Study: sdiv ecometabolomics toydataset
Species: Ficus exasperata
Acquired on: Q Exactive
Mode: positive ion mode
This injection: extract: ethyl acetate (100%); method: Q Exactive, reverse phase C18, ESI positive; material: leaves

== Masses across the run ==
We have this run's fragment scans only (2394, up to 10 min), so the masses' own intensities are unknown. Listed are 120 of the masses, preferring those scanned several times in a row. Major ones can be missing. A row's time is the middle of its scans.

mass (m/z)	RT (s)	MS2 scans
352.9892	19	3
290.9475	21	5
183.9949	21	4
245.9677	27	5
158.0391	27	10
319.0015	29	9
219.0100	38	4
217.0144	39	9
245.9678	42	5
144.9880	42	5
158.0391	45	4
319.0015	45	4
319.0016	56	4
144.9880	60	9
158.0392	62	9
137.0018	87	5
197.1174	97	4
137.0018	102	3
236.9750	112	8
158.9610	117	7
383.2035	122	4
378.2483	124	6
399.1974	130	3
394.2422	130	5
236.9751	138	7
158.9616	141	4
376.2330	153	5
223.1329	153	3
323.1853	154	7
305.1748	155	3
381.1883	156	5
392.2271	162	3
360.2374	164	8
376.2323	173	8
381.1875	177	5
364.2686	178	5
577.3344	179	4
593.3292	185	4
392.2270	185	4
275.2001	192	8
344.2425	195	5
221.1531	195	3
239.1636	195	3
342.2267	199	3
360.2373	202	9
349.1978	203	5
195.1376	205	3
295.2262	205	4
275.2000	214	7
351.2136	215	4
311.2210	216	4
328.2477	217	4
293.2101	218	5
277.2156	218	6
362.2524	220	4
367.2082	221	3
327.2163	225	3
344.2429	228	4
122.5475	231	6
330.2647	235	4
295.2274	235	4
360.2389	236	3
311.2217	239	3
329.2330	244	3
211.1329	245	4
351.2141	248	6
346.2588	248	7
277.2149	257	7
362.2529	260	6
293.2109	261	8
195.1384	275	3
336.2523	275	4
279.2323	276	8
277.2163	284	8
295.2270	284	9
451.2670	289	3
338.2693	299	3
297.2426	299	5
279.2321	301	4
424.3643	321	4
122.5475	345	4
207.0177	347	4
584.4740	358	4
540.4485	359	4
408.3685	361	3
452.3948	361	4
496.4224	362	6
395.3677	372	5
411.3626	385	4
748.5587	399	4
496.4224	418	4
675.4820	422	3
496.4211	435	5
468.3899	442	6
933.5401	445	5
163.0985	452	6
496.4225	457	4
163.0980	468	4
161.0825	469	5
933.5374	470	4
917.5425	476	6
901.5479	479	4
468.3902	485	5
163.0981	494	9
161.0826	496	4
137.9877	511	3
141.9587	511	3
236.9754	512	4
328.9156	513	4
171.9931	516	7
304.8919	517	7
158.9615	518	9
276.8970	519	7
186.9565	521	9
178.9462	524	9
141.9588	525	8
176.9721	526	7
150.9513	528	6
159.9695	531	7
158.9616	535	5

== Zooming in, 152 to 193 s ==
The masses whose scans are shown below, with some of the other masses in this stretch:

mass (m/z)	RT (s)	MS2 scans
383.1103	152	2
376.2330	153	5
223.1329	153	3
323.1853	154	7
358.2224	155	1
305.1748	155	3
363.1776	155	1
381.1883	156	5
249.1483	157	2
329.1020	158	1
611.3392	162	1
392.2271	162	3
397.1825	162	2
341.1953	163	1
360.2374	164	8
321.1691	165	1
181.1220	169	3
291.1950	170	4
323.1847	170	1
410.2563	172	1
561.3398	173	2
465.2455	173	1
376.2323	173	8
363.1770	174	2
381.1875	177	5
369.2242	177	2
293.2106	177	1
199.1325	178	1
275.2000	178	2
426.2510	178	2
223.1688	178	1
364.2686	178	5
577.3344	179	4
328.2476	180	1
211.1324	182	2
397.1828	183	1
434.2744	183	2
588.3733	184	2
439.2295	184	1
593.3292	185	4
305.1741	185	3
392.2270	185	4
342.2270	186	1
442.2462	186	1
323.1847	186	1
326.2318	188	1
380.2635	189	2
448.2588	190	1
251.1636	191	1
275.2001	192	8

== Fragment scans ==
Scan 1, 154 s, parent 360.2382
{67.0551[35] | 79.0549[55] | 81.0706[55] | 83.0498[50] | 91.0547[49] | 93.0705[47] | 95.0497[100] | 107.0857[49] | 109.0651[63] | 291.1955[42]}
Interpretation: Ion C18H34NO6+, likely [M+NH4]+ of C18H30O6; structure open. (p = 0.98).
Assigned peaks: 109.0651 C7H9O+; 107.0857 C8H11+; 95.0497 C6H7O+; 93.0705 C7H9+; 91.0547 C7H7+; 83.0498 C5H7O+; 81.0706 C6H9+; 79.0549 C6H7+; 67.0551 C5H7+

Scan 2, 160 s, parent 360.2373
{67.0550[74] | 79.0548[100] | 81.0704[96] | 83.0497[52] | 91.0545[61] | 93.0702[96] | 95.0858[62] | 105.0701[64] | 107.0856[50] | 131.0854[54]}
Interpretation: Ion C18H34NO6+, likely [M+NH4]+ of C18H30O6; structure open. (p = 0.97).
Assigned peaks: 131.0854 C10H11+; 107.0856 C8H11+; 105.0701 C8H9+; 95.0858 C7H11+; 93.0702 C7H9+; 91.0545 C7H7+; 83.0497 C5H7O+; 81.0704 C6H9+; 79.0548 C6H7+; 67.0550 C5H7+

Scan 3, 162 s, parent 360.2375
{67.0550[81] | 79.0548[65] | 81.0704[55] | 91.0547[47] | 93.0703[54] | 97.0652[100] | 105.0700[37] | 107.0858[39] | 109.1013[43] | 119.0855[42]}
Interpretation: Ion C18H34NO6+, likely [M+NH4]+ of C18H30O6; structure open. (p = 0.97).
Assigned peaks: 119.0855 C9H11+; 109.1013 C8H13+; 107.0858 C8H11+; 105.0700 C8H9+; 97.0652 C6H9O+; 93.0703 C7H9+; 91.0547 C7H7+; 81.0704 C6H9+; 79.0548 C6H7+; 67.0550 C5H7+

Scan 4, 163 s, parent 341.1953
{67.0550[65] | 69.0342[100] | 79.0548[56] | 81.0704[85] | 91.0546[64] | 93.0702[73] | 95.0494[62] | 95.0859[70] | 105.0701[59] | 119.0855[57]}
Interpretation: The ion is C18H29O6+. (p = 0.96).
Assigned peaks: 119.0855 C9H11+; 105.0701 C8H9+; 95.0859 C7H11+; 95.0494 C6H7O+; 93.0702 C7H9+; 91.0546 C7H7+; 81.0704 C6H9+; 79.0548 C6H7+; 69.0342 C4H5O+; 67.0550 C5H7+

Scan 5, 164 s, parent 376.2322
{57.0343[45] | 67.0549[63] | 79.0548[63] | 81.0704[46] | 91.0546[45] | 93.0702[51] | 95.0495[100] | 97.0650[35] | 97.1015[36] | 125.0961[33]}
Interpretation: Ion C18H34NO7+, likely [M+NH4]+ of C18H30O7; structure open. (p = 0.94).
Assigned peaks: 125.0961 C8H13O+; 97.1015 C7H13+; 97.0650 C6H9O+; 95.0495 C6H7O+; 93.0702 C7H9+; 91.0546 C7H7+; 81.0704 C6H9+; 79.0548 C6H7+; 67.0549 C5H7+; 57.0343 C3H5O+

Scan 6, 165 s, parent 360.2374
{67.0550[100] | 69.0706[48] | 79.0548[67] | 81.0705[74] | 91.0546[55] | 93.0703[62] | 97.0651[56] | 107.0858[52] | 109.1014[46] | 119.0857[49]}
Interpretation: Ion C18H34NO6+, likely [M+NH4]+ of C18H30O6; structure open. (p = 0.97).
Assigned peaks: 119.0857 C9H11+; 109.1014 C8H13+; 107.0858 C8H11+; 97.0651 C6H9O+; 93.0703 C7H9+; 91.0546 C7H7+; 81.0705 C6H9+; 79.0548 C6H7+; 69.0706 C5H9+; 67.0550 C5H7+

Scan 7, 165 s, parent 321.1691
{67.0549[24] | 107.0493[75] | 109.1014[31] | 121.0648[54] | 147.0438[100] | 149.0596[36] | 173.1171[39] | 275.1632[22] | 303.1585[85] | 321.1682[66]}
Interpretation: The ion is C18H25O5+. (p = 1.00).
Assigned peaks: 321.1682 C18H25O5+ (precursor); 303.1585 C18H23O4+ (H2O lost); 275.1632 C17H23O3+ (CH2O2 lost); 173.1171 C9H17O3+; 149.0596 C9H9O2+; 147.0438 C9H7O2+; 121.0648 C8H9O+; 109.1014 C8H13+; 107.0493 C7H7O+; 67.0549 C5H7+

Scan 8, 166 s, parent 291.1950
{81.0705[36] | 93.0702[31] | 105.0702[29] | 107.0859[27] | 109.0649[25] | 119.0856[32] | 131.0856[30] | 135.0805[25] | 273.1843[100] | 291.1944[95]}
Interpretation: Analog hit: FA 18:2;O3 | [M+H-2H2O]+ | delta -2.0157 | -H2. That gives C18H27O3+. Treat the relationship as a lead only.
Assigned peaks: 291.1944 C18H27O3+ (precursor); 273.1843 C18H25O2+ (H2O lost); 135.0805 C9H11O+; 131.0856 C10H11+; 119.0856 C9H11+; 109.0649 C7H9O+; 107.0859 C8H11+; 105.0702 C8H9+; 93.0702 C7H9+; 81.0705 C6H9+

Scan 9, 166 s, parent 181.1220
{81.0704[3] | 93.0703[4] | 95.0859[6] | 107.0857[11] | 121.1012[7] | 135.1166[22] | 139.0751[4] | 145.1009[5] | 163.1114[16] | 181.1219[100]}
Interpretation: [M+H]+, C11H16O2, C1CC(C)(C)C2=CC(=O)OC2(C)C1, Dihydroactinidiolide [level 2]. Compound class: Organoheterocyclic compounds / Benzofurans.
Assigned peaks: 181.1219 C11H17O2+ (precursor); 163.1114 C11H15O+ (H2O lost); 145.1009 C11H13+ (2 H2O lost); 139.0751 C8H11O2+ (C3H6 lost); 135.1166 C10H15+ (CH2O2 lost); 121.1012 C9H13+ (C2H4O2 lost); 107.0857 C8H11+ (C3H6O2 lost); 95.0859 C7H11+ (C4H6O2 lost); 93.0703 C7H9+ (C4H8O2 lost); 81.0704 C6H9+

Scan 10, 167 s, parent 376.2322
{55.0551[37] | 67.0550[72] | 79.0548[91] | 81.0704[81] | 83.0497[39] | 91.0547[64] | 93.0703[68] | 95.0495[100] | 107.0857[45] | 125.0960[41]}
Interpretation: The ion is C18H34NO7+. (p = 0.98).
Assigned peaks: 125.0960 C8H13O+; 107.0857 C8H11+; 95.0495 C6H7O+; 93.0703 C7H9+; 91.0547 C7H7+; 83.0497 C5H7O+; 81.0704 C6H9+; 79.0548 C6H7+; 67.0550 C5H7+; 55.0551 C4H7+

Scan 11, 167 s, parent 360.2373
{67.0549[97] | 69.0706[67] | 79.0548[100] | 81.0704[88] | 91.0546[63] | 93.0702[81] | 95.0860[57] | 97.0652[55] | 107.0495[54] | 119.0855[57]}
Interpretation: Ion C18H34NO6+, likely [M+NH4]+ of C18H30O6; structure open. (p = 0.97).
Assigned peaks: 119.0855 C9H11+; 107.0495 C7H7O+; 97.0652 C6H9O+; 95.0860 C7H11+; 93.0702 C7H9+; 91.0546 C7H7+; 81.0704 C6H9+; 79.0548 C6H7+; 69.0706 C5H9+; 67.0549 C5H7+

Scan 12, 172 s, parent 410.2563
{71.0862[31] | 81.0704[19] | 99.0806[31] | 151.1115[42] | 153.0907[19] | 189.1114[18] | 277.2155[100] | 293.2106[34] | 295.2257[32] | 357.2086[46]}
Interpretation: By mass alone: 81.0704 C6H9+, 71.0862 C5H11+. Ranked ion formulas (unconfirmed): C22H36NO6+, score 0.24. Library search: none.

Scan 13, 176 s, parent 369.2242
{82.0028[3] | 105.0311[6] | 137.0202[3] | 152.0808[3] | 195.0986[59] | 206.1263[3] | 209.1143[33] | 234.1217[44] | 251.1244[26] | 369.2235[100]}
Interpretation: The ion is C18H34NaO6+. This scan alone may not settle the call. (p = 0.90).
Assigned peaks: 369.2235 C18H34NaO6+ (precursor); 251.1244 C12H20NaO4+; 209.1143 C10H18NaO3+; 195.0986 C9H16NaO3+; 137.0202 C5H6NaO3+; 105.0311 C5H6NaO+

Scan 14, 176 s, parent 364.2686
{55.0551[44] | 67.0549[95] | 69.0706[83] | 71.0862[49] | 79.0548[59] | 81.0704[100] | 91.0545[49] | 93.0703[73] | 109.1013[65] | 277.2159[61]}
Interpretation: Ion C18H38NO6+, likely [M+NH4]+ of C18H34O6; structure open. (p = 0.89). Class: Fatty Acyls.
Assigned peaks: 109.1013 C8H13+; 93.0703 C7H9+; 91.0545 C7H7+; 81.0704 C6H9+; 79.0548 C6H7+; 71.0862 C5H11+; 69.0706 C5H9+; 67.0549 C5H7+; 55.0551 C4H7+

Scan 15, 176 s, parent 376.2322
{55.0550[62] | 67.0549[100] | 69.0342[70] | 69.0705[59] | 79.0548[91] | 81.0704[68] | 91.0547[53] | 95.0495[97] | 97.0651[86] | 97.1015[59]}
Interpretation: Ion C18H34NO7+, likely [M+NH4]+ of C18H30O7; structure open. (p = 0.94).
Assigned peaks: 97.1015 C7H13+; 97.0651 C6H9O+; 95.0495 C6H7O+; 91.0547 C7H7+; 81.0704 C6H9+; 79.0548 C6H7+; 69.0705 C5H9+; 69.0342 C4H5O+; 67.0549 C5H7+; 55.0550 C4H7+

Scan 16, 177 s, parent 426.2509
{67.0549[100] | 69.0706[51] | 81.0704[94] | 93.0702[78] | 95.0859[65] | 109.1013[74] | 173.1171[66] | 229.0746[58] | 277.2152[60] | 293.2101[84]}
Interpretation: Ion formula probably C22H36NO7+. This spectrum alone may not be enough to confirm it. (p = 0.60).
Assigned peaks: 293.2101 C18H29O3+; 277.2152 C18H29O2+; 173.1171 C9H17O3+; 109.1013 C8H13+; 95.0859 C7H11+; 93.0702 C7H9+; 81.0704 C6H9+; 69.0706 C5H9+; 67.0549 C5H7+

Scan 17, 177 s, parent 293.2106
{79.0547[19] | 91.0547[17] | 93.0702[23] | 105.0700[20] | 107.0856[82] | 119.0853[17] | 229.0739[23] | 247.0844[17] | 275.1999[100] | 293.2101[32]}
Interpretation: The ion is C18H29O3+. (p = 1.00).
Assigned peaks: 293.2101 C18H29O3+ (precursor); 275.1999 C18H27O2+ (H2O lost); 119.0853 C9H11+; 107.0856 C8H11+; 105.0700 C8H9+; 93.0702 C7H9+; 91.0547 C7H7+; 79.0547 C6H7+

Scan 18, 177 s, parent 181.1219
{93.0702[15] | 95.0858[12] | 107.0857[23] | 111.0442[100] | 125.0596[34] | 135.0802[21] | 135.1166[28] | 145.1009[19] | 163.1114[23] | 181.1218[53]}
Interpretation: The ion is C11H17O2+. (p = 1.00).
Assigned peaks: 181.1218 C11H17O2+ (precursor); 163.1114 C11H15O+ (H2O lost); 145.1009 C11H13+ (2 H2O lost); 135.1166 C10H15+ (CH2O2 lost); 135.0802 C9H11O+ (C2H6O lost); 125.0596 C7H9O2+ (C4H8 lost); 111.0442 C6H7O2+ (C5H10 lost); 107.0857 C8H11+ (C3H6O2 lost); 95.0858 C7H11+ (C4H6O2 lost); 93.0702 C7H9+ (C4H8O2 lost)

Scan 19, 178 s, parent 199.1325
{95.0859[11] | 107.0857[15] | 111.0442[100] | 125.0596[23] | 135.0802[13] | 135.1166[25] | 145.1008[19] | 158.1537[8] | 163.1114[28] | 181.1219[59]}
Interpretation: The ion is C11H19O3+. (p = 1.00).
Assigned peaks: 181.1219 C11H17O2+ (H2O lost); 163.1114 C11H15O+ (2 H2O lost); 145.1008 C11H13+ (3 H2O lost); 135.1166 C10H15+ (CH2O2 + H2O lost); 135.0802 C9H11O+; 125.0596 C7H9O2+ (C4H10O lost); 111.0442 C6H7O2+ (C5H12O lost); 107.0857 C8H11+ (C3H8O3 lost); 95.0859 C7H11+

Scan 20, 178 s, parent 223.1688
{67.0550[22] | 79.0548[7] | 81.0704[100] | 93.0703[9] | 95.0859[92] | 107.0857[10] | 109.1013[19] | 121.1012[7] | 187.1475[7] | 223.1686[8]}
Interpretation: The ion is C14H23O2+. (p = 1.00).
Assigned peaks: 223.1686 C14H23O2+ (precursor); 187.1475 C14H19+ (2 H2O lost); 121.1012 C9H13+; 109.1013 C8H13+; 107.0857 C8H11+; 95.0859 C7H11+; 93.0703 C7H9+; 81.0704 C6H9+; 79.0548 C6H7+; 67.0550 C5H7+

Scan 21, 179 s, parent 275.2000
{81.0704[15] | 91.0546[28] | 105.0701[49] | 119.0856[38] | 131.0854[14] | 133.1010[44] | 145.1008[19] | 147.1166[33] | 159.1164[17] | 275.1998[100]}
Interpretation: The ion is C18H27O2+. (p = 1.00). Class: Fatty Acyls.
Assigned peaks: 275.1998 C18H27O2+ (precursor); 159.1164 C12H15+; 147.1166 C11H15+; 145.1008 C11H13+; 133.1010 C10H13+; 131.0854 C10H11+; 119.0856 C9H11+; 105.0701 C8H9+; 91.0546 C7H7+; 81.0704 C6H9+

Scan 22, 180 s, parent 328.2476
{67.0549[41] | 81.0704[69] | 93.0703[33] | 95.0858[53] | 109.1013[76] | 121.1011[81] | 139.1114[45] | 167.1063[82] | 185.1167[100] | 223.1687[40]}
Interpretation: Ion C18H34NO4+, likely [M+NH4]+ of C18H30O4; structure open. (p = 0.94).
Assigned peaks: 223.1687 C14H23O2+; 185.1167 C10H17O3+; 167.1063 C10H15O2+; 139.1114 C9H15O+; 121.1011 C9H13+; 109.1013 C8H13+; 95.0858 C7H11+; 93.0703 C7H9+; 81.0704 C6H9+; 67.0549 C5H7+

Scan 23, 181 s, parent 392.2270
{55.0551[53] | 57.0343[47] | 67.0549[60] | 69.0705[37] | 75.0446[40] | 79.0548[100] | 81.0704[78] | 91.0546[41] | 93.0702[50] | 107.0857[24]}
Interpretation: Ion C18H34NO8+, likely [M+NH4]+ of C18H30O8; structure open. (p = 0.80).
Assigned peaks: 107.0857 C8H11+; 93.0702 C7H9+; 91.0546 C7H7+; 81.0704 C6H9+; 79.0548 C6H7+; 75.0446 C3H7O2+; 69.0705 C5H9+; 67.0549 C5H7+; 57.0343 C3H5O+; 55.0551 C4H7+

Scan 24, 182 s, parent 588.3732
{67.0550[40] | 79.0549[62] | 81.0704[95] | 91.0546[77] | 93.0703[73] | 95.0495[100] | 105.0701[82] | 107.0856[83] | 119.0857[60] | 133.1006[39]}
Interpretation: Ion C30H54NO10+, likely [M+NH4]+ of C30H50O10; structure open. (p = 0.94).
Assigned peaks: 133.1006 C10H13+; 119.0857 C9H11+; 107.0856 C8H11+; 105.0701 C8H9+; 95.0495 C6H7O+; 93.0703 C7H9+; 91.0546 C7H7+; 81.0704 C6H9+; 79.0549 C6H7+; 67.0550 C5H7+

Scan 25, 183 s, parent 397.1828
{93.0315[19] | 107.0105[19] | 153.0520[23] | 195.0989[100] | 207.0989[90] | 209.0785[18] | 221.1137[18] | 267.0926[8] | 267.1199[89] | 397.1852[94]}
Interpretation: Comes out with scan 23, and the two masses fit one molecule, C18H30O8, as [M+NH4]+ there and [M+Na]+ here. The ion is then C18H30NaO8+.
Assigned peaks: 397.1852 C18H30NaO8+ (precursor); 267.1199 C12H20NaO5+; 221.1137 C11H18NaO3+; 209.0785 C9H14NaO4+; 207.0989 C10H16NaO3+; 195.0989 C9H16NaO3+; 153.0520 C6H10NaO3+; 107.0105 C4H4NaO2+; 93.0315 C4H6NaO+

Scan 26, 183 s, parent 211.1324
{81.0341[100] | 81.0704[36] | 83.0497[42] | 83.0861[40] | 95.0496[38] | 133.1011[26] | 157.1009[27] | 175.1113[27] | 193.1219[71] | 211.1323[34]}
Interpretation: The ion is C12H19O3+. (p = 1.00).
Assigned peaks: 211.1323 C12H19O3+ (precursor); 193.1219 C12H17O2+ (H2O lost); 175.1113 C12H15O+ (2 H2O lost); 157.1009 C12H13+ (3 H2O lost); 133.1011 C10H13+ (C2H6O3 lost); 95.0496 C6H7O+; 83.0861 C6H11+; 83.0497 C5H7O+; 81.0704 C6H9+; 81.0341 C5H5O+

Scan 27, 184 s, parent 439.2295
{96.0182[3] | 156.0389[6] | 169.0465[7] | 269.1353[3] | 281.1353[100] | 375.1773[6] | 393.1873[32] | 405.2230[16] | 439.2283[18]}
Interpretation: Ion C21H36NaO8+, likely [M+Na]+ of C21H36O8; structure open. (p = 0.81).
Assigned peaks: 439.2283 C21H36NaO8+ (precursor); 393.1873 C19H30NaO7+ (C2H6O lost); 281.1353 C13H22NaO5+; 169.0465 C6H10NaO4+

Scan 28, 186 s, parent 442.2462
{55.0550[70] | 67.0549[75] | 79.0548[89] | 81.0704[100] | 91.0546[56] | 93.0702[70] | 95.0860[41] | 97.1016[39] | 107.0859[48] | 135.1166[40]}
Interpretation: By mass alone: 97.1016 C7H13+, 95.0860 C7H11+, 91.0546 C7H7+, 81.0704 C6H9+, 79.0548 C6H7+, 67.0549 C5H7+, 55.0550 C4H7+. Possible markers: 91.0546 (benzyl or tropylium). Ranked ion formulas (unconfirmed): C22H36NO8+, score 0.22. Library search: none.

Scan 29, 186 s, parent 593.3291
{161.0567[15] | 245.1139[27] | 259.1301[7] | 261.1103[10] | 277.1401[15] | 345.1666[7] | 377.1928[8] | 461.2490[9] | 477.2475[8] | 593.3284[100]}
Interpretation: Elutes with scan 24, and the two masses fit one molecule, C30H50O10, as [M+NH4]+ there and [M+Na]+ here. So this ion is probably C30H50NaO10+.
Assigned peaks: 593.3284 C30H50NaO10+ (precursor); 477.2475 C24H38NaO8+; 461.2490 C24H38NaO7+; 345.1666 C18H26NaO5+; 277.1401 C14H22NaO4+; 259.1301 C14H20NaO3+; 245.1139 C13H18NaO3+; 161.0567 C8H10NaO2+

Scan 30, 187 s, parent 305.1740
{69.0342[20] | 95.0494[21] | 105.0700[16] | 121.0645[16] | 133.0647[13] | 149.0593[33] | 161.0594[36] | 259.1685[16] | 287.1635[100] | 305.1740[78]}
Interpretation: The ion is C18H25O4+. (p = 0.94).
Assigned peaks: 305.1740 C18H25O4+ (precursor); 287.1635 C18H23O3+ (H2O lost); 259.1685 C17H23O2+ (CH2O2 lost); 161.0594 C10H9O2+; 149.0593 C9H9O2+; 133.0647 C9H9O+; 121.0645 C8H9O+; 105.0700 C8H9+; 95.0494 C6H7O+; 69.0342 C4H5O+

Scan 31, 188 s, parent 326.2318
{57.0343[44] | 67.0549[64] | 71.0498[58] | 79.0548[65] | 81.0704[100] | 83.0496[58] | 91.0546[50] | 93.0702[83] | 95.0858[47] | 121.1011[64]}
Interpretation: Ion C18H32NO4+, likely [M+NH4]+ of C18H28O4; structure open. (p = 0.82).
Assigned peaks: 121.1011 C9H13+; 95.0858 C7H11+; 93.0702 C7H9+; 91.0546 C7H7+; 83.0496 C5H7O+; 81.0704 C6H9+; 79.0548 C6H7+; 71.0498 C4H7O+; 67.0549 C5H7+; 57.0343 C3H5O+

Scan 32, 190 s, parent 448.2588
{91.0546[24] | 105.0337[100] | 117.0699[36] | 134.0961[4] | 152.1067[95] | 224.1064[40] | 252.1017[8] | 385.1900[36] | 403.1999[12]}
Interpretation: Ion formula probably C27H34N3O3+. (p = 0.57).
Assigned peaks: 403.1999 C25H27N2O3+ (C2H7N lost); 385.1900 C25H25N2O2+; 252.1017 C16H14NO2+; 224.1064 C15H14NO+; 152.1067 C9H14NO+; 117.0699 C9H9+; 105.0337 C7H5O+; 91.0546 C7H7+

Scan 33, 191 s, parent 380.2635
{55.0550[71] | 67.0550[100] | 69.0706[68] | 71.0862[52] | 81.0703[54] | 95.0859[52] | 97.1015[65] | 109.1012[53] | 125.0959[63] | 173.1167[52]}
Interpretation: Ion C18H38NO7+, likely [M+NH4]+ of C18H34O7; structure open. (p = 0.96).
Assigned peaks: 173.1167 C9H17O3+; 125.0959 C8H13O+; 109.1012 C8H13+; 97.1015 C7H13+; 95.0859 C7H11+; 81.0703 C6H9+; 71.0862 C5H11+; 69.0706 C5H9+; 67.0550 C5H7+; 55.0550 C4H7+

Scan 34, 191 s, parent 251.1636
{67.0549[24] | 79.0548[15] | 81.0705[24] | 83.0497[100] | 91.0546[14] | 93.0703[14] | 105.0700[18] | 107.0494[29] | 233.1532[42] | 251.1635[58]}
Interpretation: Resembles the [M+H-2H2O]+ spectrum of FA 18:2;O3 (m/z 293.2111); the precursor differs by -C3H6. Ion formula C15H23O3+. The link is tentative.
Assigned peaks: 251.1635 C15H23O3+ (precursor); 233.1532 C15H21O2+ (H2O lost); 107.0494 C7H7O+; 105.0700 C8H9+; 93.0703 C7H9+; 91.0546 C7H7+; 83.0497 C5H7O+; 81.0705 C6H9+; 79.0548 C6H7+; 67.0549 C5H7+

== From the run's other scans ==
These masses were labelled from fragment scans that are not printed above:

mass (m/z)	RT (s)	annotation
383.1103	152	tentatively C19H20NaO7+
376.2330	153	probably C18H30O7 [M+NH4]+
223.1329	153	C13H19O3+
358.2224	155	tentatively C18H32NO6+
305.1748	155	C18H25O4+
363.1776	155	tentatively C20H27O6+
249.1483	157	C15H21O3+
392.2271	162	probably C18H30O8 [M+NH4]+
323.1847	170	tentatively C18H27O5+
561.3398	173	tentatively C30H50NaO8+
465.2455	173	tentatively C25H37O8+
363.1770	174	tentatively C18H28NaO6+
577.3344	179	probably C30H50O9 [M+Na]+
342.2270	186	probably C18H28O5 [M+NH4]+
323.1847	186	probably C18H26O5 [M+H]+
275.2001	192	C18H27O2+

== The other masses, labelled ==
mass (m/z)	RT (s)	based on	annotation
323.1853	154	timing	probably [M+H-2H2O]+ of the molecule that gives 376.2330 (C18H30O7)
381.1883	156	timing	probably [M+Na]+ of the molecule that gives 376.2330 (C18H30O7)
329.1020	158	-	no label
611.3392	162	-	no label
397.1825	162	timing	probably [M+Na]+ of the molecule that gives 392.2271 (C18H30O8)
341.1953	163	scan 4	C18H29O6+
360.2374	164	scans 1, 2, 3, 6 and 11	probably C18H30O6 [M+NH4]+
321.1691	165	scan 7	C18H25O5+
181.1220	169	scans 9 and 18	putatively Dihydroactinidiolide, C11H16O2 [M+H]+
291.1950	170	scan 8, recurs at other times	C18H27O3+ (perhaps background, or a peak's tail)
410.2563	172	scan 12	no label
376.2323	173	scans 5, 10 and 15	probably C18H30O7 [M+NH4]+
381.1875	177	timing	probably [M+Na]+ of the molecule that gives 376.2323 (C18H30O7)
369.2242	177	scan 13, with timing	probably [M+Na]+ of the molecule that gives 364.2686 (C18H34O6)
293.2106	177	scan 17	C18H29O3+
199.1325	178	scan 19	C11H19O3+
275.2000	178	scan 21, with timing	probably [M+H-2H2O]+ of the molecule that gives 328.2476 (C18H30O4)
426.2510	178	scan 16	tentatively C22H36NO7+
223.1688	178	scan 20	C14H23O2+
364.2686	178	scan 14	probably C18H34O6 [M+NH4]+
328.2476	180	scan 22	probably C18H30O4 [M+NH4]+
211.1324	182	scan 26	C12H19O3+
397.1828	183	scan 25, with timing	probably [M+Na]+ of the molecule that gives 392.2270 (C18H30O8)
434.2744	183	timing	probably [M+NH4]+ of the molecule that gives 439.2295 (C21H36O8)
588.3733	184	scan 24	probably C30H50O10 [M+NH4]+
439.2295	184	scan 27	probably C21H36O8 [M+Na]+
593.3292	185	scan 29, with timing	probably [M+Na]+ of the molecule that gives 588.3733 (C30H50O10)
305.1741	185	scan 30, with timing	probably [M+H-H2O]+ of the molecule that gives 323.1847 (C18H26O5)
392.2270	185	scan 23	probably C18H30O8 [M+NH4]+
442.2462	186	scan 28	no label
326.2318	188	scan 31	probably C18H28O4 [M+NH4]+
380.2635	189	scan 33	probably C18H34O7 [M+NH4]+
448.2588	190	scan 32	tentatively C27H34N3O3+
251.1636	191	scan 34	C15H23O3+

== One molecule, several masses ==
- At 153 s, 3 masses probably come from one molecule, C18H30O7: 376.2330 [M+NH4]+, 381.1883 [M+Na]+ and 323.1853 [M+H-2H2O]+.
- At 162 s, 2 masses probably come from one molecule, C18H30O8: 392.2271 [M+NH4]+ and 397.1825 [M+Na]+.
- At 173 s, 2 masses probably come from one molecule, C18H30O7: 376.2323 [M+NH4]+ and 381.1875 [M+Na]+.
- At 178 s, 2 masses probably come from one molecule, C18H34O6: 364.2686 [M+NH4]+ and 369.2242 [M+Na]+.
- At 180 s, 2 masses probably come from one molecule, C18H30O4: 328.2476 [M+NH4]+ and 275.2000 [M+H-2H2O]+.
- At 184 s, 2 masses probably come from one molecule, C30H50O10: 588.3733 [M+NH4]+ and 593.3292 [M+Na]+.
- At 184 s, 2 masses probably come from one molecule, C21H36O8: 439.2295 [M+Na]+ and 434.2744 [M+NH4]+.
- At 185 s, 2 masses probably come from one molecule, C18H30O8: 392.2270 [M+NH4]+ and 397.1828 [M+Na]+.
- At 186 s, 2 masses probably come from one molecule, C18H26O5: 323.1847 [M+H]+ and 305.1741 [M+H-H2O]+.